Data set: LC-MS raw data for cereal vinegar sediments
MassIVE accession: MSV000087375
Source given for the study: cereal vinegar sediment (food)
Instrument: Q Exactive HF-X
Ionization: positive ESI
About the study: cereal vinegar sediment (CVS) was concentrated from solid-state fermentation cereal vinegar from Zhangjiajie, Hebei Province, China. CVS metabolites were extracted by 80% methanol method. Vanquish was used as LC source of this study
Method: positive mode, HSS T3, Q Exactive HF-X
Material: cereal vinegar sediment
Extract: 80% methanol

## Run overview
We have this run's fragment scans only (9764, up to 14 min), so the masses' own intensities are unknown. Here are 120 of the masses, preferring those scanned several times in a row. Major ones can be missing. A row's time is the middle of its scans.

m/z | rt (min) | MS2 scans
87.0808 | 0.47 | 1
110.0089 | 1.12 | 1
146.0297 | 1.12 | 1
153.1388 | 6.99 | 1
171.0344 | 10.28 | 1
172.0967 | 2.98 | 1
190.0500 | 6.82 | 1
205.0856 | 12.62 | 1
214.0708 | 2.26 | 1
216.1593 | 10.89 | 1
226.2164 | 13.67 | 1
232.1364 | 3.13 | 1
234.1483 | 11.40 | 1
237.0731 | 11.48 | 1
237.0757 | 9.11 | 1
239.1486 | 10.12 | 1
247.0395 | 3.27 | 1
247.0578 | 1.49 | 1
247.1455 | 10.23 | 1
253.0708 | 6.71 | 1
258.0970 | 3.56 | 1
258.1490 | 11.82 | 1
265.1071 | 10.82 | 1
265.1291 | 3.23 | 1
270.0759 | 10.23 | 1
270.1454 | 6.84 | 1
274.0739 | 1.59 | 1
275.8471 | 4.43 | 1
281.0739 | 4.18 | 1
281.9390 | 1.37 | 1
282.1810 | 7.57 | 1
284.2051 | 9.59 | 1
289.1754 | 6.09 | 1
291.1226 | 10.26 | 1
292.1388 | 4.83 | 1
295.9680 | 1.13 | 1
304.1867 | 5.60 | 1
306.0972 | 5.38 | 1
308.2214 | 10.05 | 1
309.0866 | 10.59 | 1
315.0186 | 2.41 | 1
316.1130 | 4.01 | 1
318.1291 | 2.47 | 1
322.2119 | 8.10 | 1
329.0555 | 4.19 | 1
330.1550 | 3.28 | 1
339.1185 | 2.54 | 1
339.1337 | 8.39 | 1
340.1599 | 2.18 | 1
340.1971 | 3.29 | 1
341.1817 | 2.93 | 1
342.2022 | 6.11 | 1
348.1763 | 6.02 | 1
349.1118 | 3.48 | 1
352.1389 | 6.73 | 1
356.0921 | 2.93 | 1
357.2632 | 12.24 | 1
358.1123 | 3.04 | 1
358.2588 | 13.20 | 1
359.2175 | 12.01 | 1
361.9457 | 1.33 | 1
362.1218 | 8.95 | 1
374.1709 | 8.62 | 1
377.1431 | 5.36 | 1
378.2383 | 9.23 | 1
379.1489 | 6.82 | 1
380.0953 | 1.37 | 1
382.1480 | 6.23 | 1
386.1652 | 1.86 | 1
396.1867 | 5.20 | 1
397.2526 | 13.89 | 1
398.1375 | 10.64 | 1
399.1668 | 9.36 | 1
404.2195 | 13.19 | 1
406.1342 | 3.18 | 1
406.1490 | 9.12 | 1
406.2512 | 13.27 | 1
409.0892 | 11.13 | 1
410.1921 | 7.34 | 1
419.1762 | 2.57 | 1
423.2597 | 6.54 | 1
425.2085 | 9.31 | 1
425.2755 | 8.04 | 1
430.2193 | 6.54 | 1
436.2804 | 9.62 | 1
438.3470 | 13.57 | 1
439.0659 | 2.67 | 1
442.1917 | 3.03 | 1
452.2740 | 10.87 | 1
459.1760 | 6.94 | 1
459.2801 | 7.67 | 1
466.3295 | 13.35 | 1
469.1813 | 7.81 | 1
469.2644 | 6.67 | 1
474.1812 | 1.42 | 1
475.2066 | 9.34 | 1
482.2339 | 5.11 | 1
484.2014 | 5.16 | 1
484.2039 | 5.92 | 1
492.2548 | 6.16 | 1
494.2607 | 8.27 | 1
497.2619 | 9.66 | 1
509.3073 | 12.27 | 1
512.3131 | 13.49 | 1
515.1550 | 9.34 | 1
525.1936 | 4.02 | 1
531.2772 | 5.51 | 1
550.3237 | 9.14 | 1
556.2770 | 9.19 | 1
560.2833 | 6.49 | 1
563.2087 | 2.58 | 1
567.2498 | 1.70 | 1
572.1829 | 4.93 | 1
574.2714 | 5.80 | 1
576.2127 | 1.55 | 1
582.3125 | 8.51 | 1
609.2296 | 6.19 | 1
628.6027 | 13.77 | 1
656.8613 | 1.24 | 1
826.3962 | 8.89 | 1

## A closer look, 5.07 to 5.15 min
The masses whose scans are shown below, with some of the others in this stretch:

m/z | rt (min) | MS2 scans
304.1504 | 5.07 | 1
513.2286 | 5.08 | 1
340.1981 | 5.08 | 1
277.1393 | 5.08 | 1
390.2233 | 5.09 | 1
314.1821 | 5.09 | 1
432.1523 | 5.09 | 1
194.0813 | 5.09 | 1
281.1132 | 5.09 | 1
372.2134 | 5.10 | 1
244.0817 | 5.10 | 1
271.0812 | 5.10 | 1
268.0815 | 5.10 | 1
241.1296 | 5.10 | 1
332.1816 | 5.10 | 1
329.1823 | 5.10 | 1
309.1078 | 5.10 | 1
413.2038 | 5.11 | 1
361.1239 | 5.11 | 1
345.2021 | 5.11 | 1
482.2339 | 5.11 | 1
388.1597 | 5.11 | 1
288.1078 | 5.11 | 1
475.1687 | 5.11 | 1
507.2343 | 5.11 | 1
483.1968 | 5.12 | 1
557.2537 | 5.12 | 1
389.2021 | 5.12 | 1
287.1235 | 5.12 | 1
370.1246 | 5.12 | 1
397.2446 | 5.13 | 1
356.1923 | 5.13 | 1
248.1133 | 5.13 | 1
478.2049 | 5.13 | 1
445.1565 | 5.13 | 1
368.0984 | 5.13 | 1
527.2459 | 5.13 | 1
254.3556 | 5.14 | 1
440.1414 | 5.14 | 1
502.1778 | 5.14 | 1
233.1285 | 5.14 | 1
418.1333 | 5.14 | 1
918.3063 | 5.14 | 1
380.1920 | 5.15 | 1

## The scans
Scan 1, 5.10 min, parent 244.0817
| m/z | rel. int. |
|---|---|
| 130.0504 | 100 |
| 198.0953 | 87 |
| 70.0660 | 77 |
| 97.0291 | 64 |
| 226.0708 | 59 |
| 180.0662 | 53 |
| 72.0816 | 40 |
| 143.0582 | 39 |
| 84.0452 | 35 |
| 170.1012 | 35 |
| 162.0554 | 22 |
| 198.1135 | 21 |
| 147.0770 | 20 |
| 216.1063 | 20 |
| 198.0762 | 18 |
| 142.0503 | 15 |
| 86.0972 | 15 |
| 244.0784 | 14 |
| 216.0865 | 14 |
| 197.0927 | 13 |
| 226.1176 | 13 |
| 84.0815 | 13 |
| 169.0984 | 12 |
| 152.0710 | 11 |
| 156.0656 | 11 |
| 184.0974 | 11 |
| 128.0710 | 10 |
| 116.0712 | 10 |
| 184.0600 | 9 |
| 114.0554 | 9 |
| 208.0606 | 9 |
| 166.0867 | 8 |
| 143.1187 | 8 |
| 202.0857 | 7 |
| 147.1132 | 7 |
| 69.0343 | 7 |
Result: Ion C10H14NO6+, likely [M+H]+ of C10H13NO6; structure open. Class: Carboxylic acids and derivatives.
Peaks:
208.0606 = C10H10NO4+ (2 H2O lost)
198.0762 = C9H12NO4+ (CH2O2 lost)
180.0662 = C9H10NO3+ (CH2O2 + H2O lost)
166.0867 = C9H12NO2+ (CH2O4 lost)
162.0554 = C9H8NO2+
156.0656 = C7H10NO3+ (C3H4O3 lost)
152.0710 = C8H10NO2+ (C2H4O4 lost)
142.0503 = C6H8NO3+
130.0504 = C5H8NO3+
128.0710 = C6H10NO2+
116.0712 = C5H10NO2+
114.0554 = C5H8NO2+
97.0291 = C5H5O2+
84.0815 = C5H10N+
84.0452 = C4H6NO+
72.0816 = C4H10N+
70.0660 = C4H8N+
69.0343 = C4H5O+

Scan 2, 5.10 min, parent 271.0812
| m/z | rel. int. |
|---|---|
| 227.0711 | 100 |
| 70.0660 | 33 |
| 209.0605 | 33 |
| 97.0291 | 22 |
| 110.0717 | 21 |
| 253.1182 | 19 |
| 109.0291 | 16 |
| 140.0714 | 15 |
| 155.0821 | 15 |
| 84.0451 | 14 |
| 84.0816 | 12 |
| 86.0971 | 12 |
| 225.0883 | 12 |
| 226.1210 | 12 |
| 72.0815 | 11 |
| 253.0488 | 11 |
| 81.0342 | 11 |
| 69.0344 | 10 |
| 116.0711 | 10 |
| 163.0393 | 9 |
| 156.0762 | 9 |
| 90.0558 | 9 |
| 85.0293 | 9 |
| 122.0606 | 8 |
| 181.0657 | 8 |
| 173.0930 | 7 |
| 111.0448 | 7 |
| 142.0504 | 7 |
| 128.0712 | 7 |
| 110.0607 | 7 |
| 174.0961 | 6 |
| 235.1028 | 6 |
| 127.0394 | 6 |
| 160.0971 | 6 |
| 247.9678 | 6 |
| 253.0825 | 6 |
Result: Neutral losses: C6H10O5 to 109.0291. Low-mass fragments fit 155.0821 C7H11N2O2+, 142.0504 C6H8NO3+, 140.0714 C7H10NO2+, 128.0712 C6H10NO2+, 127.0394 C6H7O3+, 122.0606 C7H8NO+, 116.0711 C5H10NO2+, 111.0448 C6H7O2+, 110.0717 C5H8N3+, 110.0607 C6H8NO+, 109.0291 C6H5O2+, 97.0291 C5H5O2+, 90.0558 C3H8NO2+, 85.0293 C4H5O2+, 84.0816 C5H10N+, 84.0451 C4H6NO+, 81.0342 C5H5O+, 70.0660 C4H8N+. Commonly read as 110.0717 (histidine immonium), 70.0660 (proline immonium), though other structures fit. No formula scored well. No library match.

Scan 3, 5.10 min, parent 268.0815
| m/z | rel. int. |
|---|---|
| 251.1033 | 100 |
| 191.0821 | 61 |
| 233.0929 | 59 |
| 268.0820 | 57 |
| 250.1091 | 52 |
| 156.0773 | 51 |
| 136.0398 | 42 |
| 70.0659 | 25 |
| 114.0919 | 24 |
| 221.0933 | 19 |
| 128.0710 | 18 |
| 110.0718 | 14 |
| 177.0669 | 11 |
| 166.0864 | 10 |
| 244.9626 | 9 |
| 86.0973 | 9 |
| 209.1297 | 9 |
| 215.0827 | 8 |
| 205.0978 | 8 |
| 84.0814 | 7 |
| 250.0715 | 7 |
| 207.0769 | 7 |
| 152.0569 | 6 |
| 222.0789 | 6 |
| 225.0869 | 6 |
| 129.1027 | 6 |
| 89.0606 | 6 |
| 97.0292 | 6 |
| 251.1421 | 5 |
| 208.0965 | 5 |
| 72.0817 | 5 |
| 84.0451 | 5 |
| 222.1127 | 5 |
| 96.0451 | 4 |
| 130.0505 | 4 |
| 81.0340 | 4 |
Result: Neutral losses: C5H8O4 to 136.0398. Low-mass fragments fit 156.0773 C6H10N3O2+, 128.0710 C6H10NO2+, 114.0919 C6H12NO+, 110.0718 C5H8N3+, 97.0292 C5H5O2+, 89.0606 C4H9O2+, 86.0973 C5H12N+, 84.0814 C5H10N+, 70.0659 C4H8N+. Commonly read as 70.0659 (proline immonium), though other structures fit. No formula scored well. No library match.

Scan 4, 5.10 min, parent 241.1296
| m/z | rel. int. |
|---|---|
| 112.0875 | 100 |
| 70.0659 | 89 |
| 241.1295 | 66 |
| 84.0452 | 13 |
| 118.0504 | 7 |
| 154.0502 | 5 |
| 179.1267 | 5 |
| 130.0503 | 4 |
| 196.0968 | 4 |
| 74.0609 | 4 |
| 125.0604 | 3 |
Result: Ion formula probably C10H17N4O3+. The call may need more than this one scan.
Structure candidates for C10H16N4O3 [M+H]+, most likely first:
Anserine, Cn1cncc1CC(NC(=O)CCN)C(=O)O, p=0.25
CC(NC(=O)C(N)Cc1cncn1C)C(=O)O, p=0.04
other, p=0.71
Peaks:
241.1295 = C10H17N4O3+ (precursor)
154.0502 = C7H8NO3+ (C3H9N3 lost)
130.0503 = C5H8NO3+
118.0504 = C4H8NO3+
112.0875 = C5H10N3+
84.0452 = C4H6NO+
70.0659 = C4H8N+

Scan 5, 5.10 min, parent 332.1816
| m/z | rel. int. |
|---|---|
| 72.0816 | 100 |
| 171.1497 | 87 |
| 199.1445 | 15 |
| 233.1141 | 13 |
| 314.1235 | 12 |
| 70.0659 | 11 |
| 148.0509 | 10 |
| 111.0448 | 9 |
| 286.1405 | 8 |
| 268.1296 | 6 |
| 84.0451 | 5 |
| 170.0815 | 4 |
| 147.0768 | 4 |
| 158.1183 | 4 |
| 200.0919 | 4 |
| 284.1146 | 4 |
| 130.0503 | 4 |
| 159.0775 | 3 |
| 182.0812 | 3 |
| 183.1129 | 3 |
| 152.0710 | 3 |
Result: Ion C14H26N3O6+, likely [M+H]+ of C14H25N3O6; structure open. Class: Polypeptides.
Structure candidates for C14H25N3O6 [M+H]+, most likely first:
Val-Val-Asp, CC(C)C(N)C(=O)NC(C(=O)NC(CC(=O)O)C(=O)O)C(C)C, p=0.48
other, p=0.52
Peaks:
286.1405 = C12H20N3O5+ (C2H6O lost)
268.1296 = C12H18N3O4+
233.1141 = C9H17N2O5+ (C5H9NO lost)
200.0919 = C9H14NO4+
199.1445 = C10H19N2O2+
171.1497 = C9H19N2O+
170.0815 = C8H12NO3+
158.1183 = C8H16NO2+
148.0509 = C7H6N3O+
147.0768 = C5H11N2O3+
111.0448 = C6H7O2+
84.0451 = C4H6NO+
72.0816 = C4H10N+
70.0659 = C4H8N+

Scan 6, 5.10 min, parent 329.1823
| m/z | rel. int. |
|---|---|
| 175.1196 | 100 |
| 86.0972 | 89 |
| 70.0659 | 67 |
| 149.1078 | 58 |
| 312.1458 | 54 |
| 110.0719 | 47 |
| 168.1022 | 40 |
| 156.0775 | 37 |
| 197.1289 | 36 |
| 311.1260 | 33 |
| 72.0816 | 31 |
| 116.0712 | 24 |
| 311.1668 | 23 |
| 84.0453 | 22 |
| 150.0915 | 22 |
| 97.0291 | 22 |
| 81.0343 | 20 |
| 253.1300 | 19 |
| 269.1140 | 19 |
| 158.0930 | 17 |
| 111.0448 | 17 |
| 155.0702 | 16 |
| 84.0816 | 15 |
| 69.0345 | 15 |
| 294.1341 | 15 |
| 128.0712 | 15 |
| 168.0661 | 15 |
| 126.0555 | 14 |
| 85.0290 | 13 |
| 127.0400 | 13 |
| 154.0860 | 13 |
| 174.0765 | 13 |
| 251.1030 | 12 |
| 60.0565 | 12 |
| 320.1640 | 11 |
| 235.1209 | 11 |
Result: Low-mass fragments fit 168.0661 C8H10NO3+, 158.0930 C6H12N3O2+, 156.0775 C6H10N3O2+, 149.1078 C9H13N2+, 128.0712 C6H10NO2+, 127.0400 C6H7O3+, 126.0555 C6H8NO2+, 116.0712 C5H10NO2+, 111.0448 C6H7O2+, 110.0719 C5H8N3+, 97.0291 C5H5O2+, 86.0972 C5H12N+, 85.0290 C4H5O2+, 84.0816 C5H10N+, 84.0453 C4H6NO+, 81.0343 C5H5O+, 72.0816 C4H10N+, 70.0659 C4H8N+. Commonly read as 110.0719 (histidine immonium), 86.0972 (leucine or isoleucine immonium), 84.0816 (lysine or pipecolate immonium), though other structures fit. No formula scored well. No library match.

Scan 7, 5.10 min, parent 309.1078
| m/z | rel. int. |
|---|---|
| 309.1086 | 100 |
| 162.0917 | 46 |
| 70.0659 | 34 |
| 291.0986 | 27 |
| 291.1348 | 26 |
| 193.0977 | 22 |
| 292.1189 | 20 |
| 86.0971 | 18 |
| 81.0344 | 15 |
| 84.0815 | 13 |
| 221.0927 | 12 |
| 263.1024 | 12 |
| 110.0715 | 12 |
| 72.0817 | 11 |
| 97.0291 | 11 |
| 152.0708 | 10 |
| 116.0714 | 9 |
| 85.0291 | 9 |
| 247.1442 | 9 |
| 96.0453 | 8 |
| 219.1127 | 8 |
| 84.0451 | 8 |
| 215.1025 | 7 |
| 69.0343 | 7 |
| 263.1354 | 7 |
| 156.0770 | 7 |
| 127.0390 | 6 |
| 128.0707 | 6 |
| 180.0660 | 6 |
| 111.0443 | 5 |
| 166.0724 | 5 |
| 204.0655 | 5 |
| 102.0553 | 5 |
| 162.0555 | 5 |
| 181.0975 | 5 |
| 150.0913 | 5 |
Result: Ion formula probably C14H17N2O6+.
Peaks:
309.1086 = C14H17N2O6+ (precursor)
291.0986 = C14H15N2O5+ (H2O lost)
221.0927 = C11H13N2O3+ (C3H4O3 lost)
204.0655 = C11H10NO3+
193.0977 = C10H13N2O2+
181.0975 = C9H13N2O2+
180.0660 = C9H10NO3+
166.0724 = C5H12NO5+
162.0917 = C10H12NO+
162.0555 = C9H8NO2+
152.0708 = C8H10NO2+
150.0913 = C9H12NO+
128.0707 = C6H10NO2+
127.0390 = C6H7O3+
116.0714 = C5H10NO2+
111.0443 = C6H7O2+
102.0553 = C4H8NO2+
97.0291 = C5H5O2+
96.0453 = C5H6NO+
86.0971 = C5H12N+
85.0291 = C4H5O2+
84.0815 = C5H10N+
84.0451 = C4H6NO+
81.0344 = C5H5O+
72.0817 = C4H10N+
70.0659 = C4H8N+
69.0343 = C4H5O+

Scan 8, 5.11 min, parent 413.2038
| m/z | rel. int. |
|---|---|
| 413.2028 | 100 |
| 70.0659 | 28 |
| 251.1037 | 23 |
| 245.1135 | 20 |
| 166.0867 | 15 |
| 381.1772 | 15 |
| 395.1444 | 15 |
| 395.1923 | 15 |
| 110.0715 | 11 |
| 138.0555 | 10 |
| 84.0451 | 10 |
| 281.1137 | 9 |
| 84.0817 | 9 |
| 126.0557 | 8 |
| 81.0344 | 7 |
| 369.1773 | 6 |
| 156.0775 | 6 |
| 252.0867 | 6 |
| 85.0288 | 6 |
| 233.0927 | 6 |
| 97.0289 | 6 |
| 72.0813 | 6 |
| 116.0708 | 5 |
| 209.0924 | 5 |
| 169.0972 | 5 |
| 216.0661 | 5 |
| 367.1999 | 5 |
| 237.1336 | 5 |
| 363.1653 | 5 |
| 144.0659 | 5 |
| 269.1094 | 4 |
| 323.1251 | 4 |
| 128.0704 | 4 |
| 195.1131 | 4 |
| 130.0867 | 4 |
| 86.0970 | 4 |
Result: Neutral losses: CH2O2 to 367.1999. Low-mass fragments fit 156.0775 C6H10N3O2+, 144.0659 C6H10NO3+, 138.0555 C7H8NO2+, 130.0867 C6H12NO2+, 126.0557 C6H8NO2+, 116.0708 C5H10NO2+, 110.0715 C5H8N3+, 97.0289 C5H5O2+, 86.0970 C5H12N+, 85.0288 C4H5O2+, 84.0817 C5H10N+, 84.0451 C4H6NO+, 81.0344 C5H5O+, 72.0813 C4H10N+, 70.0659 C4H8N+. Commonly read as 110.0715 (histidine immonium), 84.0817 (lysine or pipecolate immonium), 84.0451 (glutamate or glutamine fragment), though other structures fit. Tentative formulas, best first: C18H29N4O7+ 0.12. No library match.

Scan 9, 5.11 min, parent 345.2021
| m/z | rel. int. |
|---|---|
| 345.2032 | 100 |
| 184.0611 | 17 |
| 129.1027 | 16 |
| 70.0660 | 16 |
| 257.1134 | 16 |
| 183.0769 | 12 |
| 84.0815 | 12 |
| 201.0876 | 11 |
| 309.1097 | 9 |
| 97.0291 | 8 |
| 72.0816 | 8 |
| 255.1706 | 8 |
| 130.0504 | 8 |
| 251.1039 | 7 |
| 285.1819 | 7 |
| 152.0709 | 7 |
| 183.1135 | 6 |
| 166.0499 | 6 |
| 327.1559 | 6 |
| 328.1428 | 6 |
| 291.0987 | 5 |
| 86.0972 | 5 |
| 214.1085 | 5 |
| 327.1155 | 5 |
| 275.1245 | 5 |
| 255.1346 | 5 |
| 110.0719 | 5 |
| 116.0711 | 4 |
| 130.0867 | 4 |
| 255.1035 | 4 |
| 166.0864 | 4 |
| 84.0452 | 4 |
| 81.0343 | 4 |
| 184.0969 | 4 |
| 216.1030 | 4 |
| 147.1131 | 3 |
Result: Neutral losses: C2H4O2 to 285.1819. Low-mass fragments fit 152.0709 C8H10NO2+, 147.1131 C6H15N2O2+, 130.0867 C6H12NO2+, 130.0504 C5H8NO3+, 129.1027 C6H13N2O+, 116.0711 C5H10NO2+, 110.0719 C5H8N3+, 97.0291 C5H5O2+, 86.0972 C5H12N+, 84.0815 C5H10N+, 84.0452 C4H6NO+, 81.0343 C5H5O+, 72.0816 C4H10N+, 70.0660 C4H8N+. Commonly read as 110.0719 (histidine immonium), 86.0972 (leucine or isoleucine immonium), 84.0815 (lysine or pipecolate immonium), though other structures fit. No formula scored well. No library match.

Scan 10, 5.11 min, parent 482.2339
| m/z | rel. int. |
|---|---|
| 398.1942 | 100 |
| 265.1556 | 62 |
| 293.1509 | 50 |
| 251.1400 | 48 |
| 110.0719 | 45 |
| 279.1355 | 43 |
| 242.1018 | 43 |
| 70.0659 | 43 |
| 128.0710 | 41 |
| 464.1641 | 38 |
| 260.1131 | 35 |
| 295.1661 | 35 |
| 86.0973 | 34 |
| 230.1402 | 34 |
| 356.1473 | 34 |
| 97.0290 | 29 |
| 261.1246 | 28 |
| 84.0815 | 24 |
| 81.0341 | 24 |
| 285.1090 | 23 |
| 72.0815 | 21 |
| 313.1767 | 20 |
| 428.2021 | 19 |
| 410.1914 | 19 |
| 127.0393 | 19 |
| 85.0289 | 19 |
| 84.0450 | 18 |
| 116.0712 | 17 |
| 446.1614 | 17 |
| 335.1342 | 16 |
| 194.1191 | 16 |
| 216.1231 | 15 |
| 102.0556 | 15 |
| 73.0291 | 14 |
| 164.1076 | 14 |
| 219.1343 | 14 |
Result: Low-mass fragments fit 164.1076 C10H14NO+, 128.0710 C6H10NO2+, 127.0393 C6H7O3+, 116.0712 C5H10NO2+, 110.0719 C5H8N3+, 102.0556 C4H8NO2+, 97.0290 C5H5O2+, 86.0973 C5H12N+, 85.0289 C4H5O2+, 84.0815 C5H10N+, 84.0450 C4H6NO+, 81.0341 C5H5O+, 73.0291 C3H5O2+, 72.0815 C4H10N+, 70.0659 C4H8N+. Commonly read as 110.0719 (histidine immonium), 86.0973 (leucine or isoleucine immonium), 84.0815 (lysine or pipecolate immonium), though other structures fit. No formula scored well. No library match.

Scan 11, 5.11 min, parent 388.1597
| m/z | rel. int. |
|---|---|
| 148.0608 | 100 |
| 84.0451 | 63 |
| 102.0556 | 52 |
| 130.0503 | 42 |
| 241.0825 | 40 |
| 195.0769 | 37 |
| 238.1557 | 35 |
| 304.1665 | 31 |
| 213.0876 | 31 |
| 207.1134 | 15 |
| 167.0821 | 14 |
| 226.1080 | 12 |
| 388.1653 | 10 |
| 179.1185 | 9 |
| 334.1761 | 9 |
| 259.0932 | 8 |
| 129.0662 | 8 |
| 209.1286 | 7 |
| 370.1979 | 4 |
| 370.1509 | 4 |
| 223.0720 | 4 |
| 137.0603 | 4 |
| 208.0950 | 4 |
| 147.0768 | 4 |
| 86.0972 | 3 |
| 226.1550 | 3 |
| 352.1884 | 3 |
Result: Neutral losses: C6H10O5 to 226.1080. Low-mass fragments fit 167.0821 C8H11N2O2+, 130.0503 C5H8NO3+, 129.0662 C5H9N2O2+, 102.0556 C4H8NO2+, 84.0451 C4H6NO+. Commonly read as 84.0451 (glutamate or glutamine fragment), though other structures fit. No formula scored well. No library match.

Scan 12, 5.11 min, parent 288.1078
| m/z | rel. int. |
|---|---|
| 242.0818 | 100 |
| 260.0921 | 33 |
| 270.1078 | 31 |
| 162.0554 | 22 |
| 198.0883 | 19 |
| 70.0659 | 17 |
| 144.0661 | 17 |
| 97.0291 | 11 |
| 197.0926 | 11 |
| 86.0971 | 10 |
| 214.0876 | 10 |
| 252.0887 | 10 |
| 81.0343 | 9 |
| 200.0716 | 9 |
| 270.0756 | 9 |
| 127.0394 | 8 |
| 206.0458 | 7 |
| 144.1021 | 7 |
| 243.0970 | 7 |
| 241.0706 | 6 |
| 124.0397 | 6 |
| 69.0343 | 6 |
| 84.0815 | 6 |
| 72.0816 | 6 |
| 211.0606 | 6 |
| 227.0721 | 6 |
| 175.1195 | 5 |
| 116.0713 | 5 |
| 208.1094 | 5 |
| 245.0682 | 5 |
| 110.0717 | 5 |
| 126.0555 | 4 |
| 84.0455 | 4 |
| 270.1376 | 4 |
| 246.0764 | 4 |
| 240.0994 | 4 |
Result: Ion formula probably C12H18NO7+. A better scan would help confirm this.

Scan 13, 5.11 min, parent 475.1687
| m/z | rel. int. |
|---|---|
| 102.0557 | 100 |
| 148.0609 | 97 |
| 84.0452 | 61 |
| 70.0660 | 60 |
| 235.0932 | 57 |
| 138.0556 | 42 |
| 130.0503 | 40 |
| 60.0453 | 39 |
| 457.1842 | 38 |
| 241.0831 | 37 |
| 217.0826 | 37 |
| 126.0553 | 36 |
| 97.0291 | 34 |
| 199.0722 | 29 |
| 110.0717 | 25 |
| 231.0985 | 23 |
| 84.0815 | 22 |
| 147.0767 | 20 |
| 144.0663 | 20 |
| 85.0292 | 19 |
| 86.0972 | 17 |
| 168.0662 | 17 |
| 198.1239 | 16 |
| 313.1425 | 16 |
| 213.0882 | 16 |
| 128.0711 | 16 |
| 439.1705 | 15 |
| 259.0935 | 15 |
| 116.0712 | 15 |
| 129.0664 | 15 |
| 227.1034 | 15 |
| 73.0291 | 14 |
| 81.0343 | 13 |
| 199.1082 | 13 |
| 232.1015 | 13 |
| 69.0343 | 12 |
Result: Ion formula probably C18H27N4O11+.
Peaks:
313.1425 = C17H19N3O3+•
259.0935 = C10H15N2O6+
241.0831 = C10H13N2O5+
235.0932 = C8H15N2O6+
232.1015 = C16H12N2+•
231.0985 = C9H15N2O5+
227.1034 = C10H15N2O4+
217.0826 = C8H13N2O5+
213.0882 = C9H13N2O4+
199.1082 = C9H15N2O3+
199.0722 = C8H11N2O4+
198.1239 = C9H16N3O2+
168.0662 = C8H10NO3+
148.0609 = C5H10NO4+
147.0767 = C5H11N2O3+
144.0663 = C6H10NO3+
138.0556 = C7H8NO2+
130.0503 = C5H8NO3+
129.0664 = C5H9N2O2+
128.0711 = C6H10NO2+
126.0553 = C6H8NO2+
116.0712 = C5H10NO2+
110.0717 = C5H8N3+
102.0557 = C4H8NO2+
97.0291 = C5H5O2+
86.0972 = C5H12N+
85.0292 = C4H5O2+
84.0815 = C5H10N+
84.0452 = C4H6NO+
81.0343 = C5H5O+
73.0291 = C3H5O2+
70.0660 = C4H8N+
69.0343 = C4H5O+
60.0453 = C2H6NO+

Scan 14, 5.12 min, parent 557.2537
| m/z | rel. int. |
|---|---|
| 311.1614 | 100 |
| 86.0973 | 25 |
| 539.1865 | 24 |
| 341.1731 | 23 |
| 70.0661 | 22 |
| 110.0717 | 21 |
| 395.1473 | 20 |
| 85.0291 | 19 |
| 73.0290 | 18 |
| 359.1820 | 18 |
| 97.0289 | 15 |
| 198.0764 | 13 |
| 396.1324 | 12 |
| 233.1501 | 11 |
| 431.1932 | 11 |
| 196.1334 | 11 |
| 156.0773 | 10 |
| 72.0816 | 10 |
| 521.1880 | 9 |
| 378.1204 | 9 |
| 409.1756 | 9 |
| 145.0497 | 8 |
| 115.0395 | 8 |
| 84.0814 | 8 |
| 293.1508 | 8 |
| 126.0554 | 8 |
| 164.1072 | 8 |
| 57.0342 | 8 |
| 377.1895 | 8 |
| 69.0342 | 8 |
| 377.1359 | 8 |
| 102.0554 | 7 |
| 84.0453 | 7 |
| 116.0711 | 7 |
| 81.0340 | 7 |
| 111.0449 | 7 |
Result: Neutral losses: C12H20O10 to 233.1501. Low-mass fragments fit 156.0773 C6H10N3O2+, 126.0554 C6H8NO2+, 116.0711 C5H10NO2+, 115.0395 C5H7O3+, 111.0449 C6H7O2+, 110.0717 C5H8N3+, 102.0554 C4H8NO2+, 97.0289 C5H5O2+, 86.0973 C5H12N+, 85.0291 C4H5O2+, 84.0814 C5H10N+, 84.0453 C4H6NO+, 81.0340 C5H5O+, 73.0290 C3H5O2+, 72.0816 C4H10N+, 69.0342 C4H5O+, 57.0342 C3H5O+. Commonly read as 110.0717 (histidine immonium), 86.0973 (leucine or isoleucine immonium), though other structures fit. No formula scored well. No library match.

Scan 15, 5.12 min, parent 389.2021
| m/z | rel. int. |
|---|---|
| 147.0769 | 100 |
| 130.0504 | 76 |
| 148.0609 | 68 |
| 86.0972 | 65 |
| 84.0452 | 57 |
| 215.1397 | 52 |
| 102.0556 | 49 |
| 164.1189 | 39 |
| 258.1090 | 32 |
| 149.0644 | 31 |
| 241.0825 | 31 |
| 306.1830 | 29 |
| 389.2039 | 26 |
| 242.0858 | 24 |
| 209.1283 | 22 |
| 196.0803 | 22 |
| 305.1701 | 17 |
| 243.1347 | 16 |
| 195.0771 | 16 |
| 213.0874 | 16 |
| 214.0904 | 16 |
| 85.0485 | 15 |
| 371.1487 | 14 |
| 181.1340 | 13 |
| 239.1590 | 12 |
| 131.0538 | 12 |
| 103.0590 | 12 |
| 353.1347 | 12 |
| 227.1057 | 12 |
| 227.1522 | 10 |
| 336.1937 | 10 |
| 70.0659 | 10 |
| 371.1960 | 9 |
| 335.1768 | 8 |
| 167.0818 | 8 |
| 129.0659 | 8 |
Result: Ion formula probably C16H29N4O7+. A better scan would help confirm this.
Structure candidates for C16H28N4O7 [M+H]+, most likely first:
Ile-Glu-Gln, CCC(C)C(N)C(=O)NC(CCC(=O)O)C(=O)NC(CCC(N)=O)C(=O)O, p=0.09
Leu-Glu-Gln, CC(C)CC(N)C(=O)NC(CCC(=O)O)C(=O)NC(CCC(N)=O)C(=O)O, p=0.06
Glu-Gln-Leu, CC(C)CC(NC(=O)C(CCC(N)=O)NC(=O)C(N)CCC(=O)O)C(=O)O, p=0.04
Ile-Gln-Glu, CCC(C)C(N)C(=O)NC(CCC(N)=O)C(=O)NC(CCC(=O)O)C(=O)O, p=0.03
other, p=0.78
Peaks:
389.2039 = C16H29N4O7+ (precursor)
258.1090 = C10H16N3O5+
243.1347 = C11H19N2O4+
241.0825 = C10H13N2O5+
227.1522 = C10H19N4O2+
227.1057 = C13H13N3O+•
215.1397 = C10H19N2O3+
213.0874 = C9H13N2O4+
195.0771 = C9H11N2O3+
181.1340 = C10H17N2O+
167.0818 = C8H11N2O2+
164.1189 = C9H14N3+
148.0609 = C5H10NO4+
147.0769 = C5H11N2O3+
130.0504 = C5H8NO3+
129.0659 = C5H9N2O2+
102.0556 = C4H8NO2+
86.0972 = C5H12N+
84.0452 = C4H6NO+
70.0659 = C4H8N+

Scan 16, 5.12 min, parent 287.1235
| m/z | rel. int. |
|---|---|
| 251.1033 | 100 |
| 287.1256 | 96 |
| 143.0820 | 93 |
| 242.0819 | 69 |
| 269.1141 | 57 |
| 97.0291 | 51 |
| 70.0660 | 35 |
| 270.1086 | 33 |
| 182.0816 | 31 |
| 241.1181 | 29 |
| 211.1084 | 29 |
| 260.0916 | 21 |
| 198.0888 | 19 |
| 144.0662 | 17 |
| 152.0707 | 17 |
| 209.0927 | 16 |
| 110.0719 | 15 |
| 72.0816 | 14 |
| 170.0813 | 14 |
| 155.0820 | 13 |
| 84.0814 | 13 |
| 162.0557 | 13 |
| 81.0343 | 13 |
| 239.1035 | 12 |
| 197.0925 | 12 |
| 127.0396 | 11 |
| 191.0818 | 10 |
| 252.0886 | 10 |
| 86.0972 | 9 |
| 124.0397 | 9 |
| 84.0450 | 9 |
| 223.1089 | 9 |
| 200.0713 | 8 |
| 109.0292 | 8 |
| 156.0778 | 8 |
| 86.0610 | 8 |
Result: Ion formula probably C12H19N2O6+.
Peaks:
287.1256 = C12H19N2O6+ (precursor)
269.1141 = C12H17N2O5+ (H2O lost)
252.0886 = C12H14NO5+ (H2O + NH3 lost)
251.1033 = C12H15N2O4+ (2 H2O lost)
239.1035 = C11H15N2O4+ (CH4O2 lost)
223.1089 = C11H15N2O3+ (CH2O2 + H2O lost)
211.1084 = C10H15N2O3+ (C2H4O3 lost)
209.0927 = C10H13N2O3+ (C2H6O3 lost)
198.0888 = C10H14O4+•
197.0925 = C9H13N2O3+ (C3H6O3 lost)
191.0818 = C10H11N2O2+
182.0816 = C9H12NO3+
170.0813 = C8H12NO3+
162.0557 = C9H8NO2+
155.0820 = C7H11N2O2+
152.0707 = C8H10NO2+
144.0662 = C6H10NO3+
143.0820 = C6H11N2O2+
127.0396 = C6H7O3+
124.0397 = C6H6NO2+
109.0292 = C6H5O2+
97.0291 = C5H5O2+
86.0972 = C5H12N+
86.0610 = C4H8NO+
84.0814 = C5H10N+
84.0450 = C4H6NO+
81.0343 = C5H5O+
72.0816 = C4H10N+
70.0660 = C4H8N+

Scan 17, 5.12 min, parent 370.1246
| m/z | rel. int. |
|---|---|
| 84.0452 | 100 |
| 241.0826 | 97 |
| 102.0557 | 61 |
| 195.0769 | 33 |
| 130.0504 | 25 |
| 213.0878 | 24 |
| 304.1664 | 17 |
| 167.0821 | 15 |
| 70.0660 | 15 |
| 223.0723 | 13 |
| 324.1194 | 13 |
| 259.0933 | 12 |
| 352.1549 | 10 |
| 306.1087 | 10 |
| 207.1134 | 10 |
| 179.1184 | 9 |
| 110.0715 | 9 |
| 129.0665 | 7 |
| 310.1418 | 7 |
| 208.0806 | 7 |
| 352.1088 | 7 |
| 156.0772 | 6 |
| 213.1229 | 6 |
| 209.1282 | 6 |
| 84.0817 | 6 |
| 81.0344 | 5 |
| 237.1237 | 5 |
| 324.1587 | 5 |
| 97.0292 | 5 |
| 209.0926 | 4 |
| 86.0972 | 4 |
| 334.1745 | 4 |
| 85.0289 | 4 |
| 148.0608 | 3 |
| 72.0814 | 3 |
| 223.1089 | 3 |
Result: Composition C15H20N3O8+; not identified further.
Peaks:
324.1194 = C14H18N3O6+ (CH2O2 lost)
306.1087 = C14H16N3O5+ (CH2O2 + H2O lost)
259.0933 = C10H15N2O6+
241.0826 = C10H13N2O5+
237.1237 = C12H17N2O3+
223.0723 = C10H11N2O4+
213.0878 = C9H13N2O4+
209.0926 = C10H13N2O3+
207.1134 = C11H15N2O2+
195.0769 = C9H11N2O3+
179.1184 = C10H15N2O+
167.0821 = C8H11N2O2+
156.0772 = C6H10N3O2+
130.0504 = C5H8NO3+
129.0665 = C5H9N2O2+
110.0715 = C5H8N3+
102.0557 = C4H8NO2+
97.0292 = C5H5O2+
86.0972 = C5H12N+
84.0817 = C5H10N+
84.0452 = C4H6NO+
81.0344 = C5H5O+
70.0660 = C4H8N+

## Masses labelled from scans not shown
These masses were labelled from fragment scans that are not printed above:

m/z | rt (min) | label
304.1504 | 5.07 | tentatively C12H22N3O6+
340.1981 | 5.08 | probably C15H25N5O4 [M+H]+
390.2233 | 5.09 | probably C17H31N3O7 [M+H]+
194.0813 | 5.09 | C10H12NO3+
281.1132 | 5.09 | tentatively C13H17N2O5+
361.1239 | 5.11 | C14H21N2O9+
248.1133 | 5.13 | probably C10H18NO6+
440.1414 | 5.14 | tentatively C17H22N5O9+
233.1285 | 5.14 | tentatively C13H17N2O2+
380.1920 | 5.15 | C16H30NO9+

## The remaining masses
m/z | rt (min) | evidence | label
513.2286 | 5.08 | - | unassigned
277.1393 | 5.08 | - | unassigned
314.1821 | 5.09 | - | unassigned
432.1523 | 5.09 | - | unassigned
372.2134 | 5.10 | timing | probably [M+H-H2O]+ of the molecule that gives 390.2233 (C17H31N3O7)
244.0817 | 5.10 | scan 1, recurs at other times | probably C10H13NO6 [M+H]+ (perhaps background, or a peak's tail)
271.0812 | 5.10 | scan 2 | unassigned
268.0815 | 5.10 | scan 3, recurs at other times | unassigned (perhaps background, or a peak's tail)
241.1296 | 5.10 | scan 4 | tentatively C10H17N4O3+
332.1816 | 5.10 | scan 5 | probably C14H25N3O6 [M+H]+
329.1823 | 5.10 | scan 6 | unassigned
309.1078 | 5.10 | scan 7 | tentatively C14H17N2O6+
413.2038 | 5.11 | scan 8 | unassigned
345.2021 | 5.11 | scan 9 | unassigned
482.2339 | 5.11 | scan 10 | unassigned
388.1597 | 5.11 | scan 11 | unassigned
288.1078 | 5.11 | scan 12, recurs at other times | tentatively C12H18NO7+ (perhaps background, or a peak's tail)
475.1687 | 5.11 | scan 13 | tentatively C18H27N4O11+
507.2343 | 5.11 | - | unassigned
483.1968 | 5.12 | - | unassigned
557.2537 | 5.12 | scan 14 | unassigned
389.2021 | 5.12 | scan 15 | tentatively C16H29N4O7+
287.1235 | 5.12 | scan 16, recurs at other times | tentatively C12H19N2O6+ (perhaps background, or a peak's tail)
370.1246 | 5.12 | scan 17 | C15H20N3O8+
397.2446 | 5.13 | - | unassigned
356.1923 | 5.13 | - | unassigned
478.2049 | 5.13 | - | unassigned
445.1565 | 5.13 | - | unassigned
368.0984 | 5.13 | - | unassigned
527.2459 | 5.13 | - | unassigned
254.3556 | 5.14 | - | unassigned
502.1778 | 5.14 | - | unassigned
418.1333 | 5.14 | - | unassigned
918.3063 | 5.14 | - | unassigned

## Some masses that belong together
- At 5.09 min, 2 masses probably come from one molecule, C17H31N3O7: 390.2233 [M+H]+ and 372.2134 [M+H-H2O]+.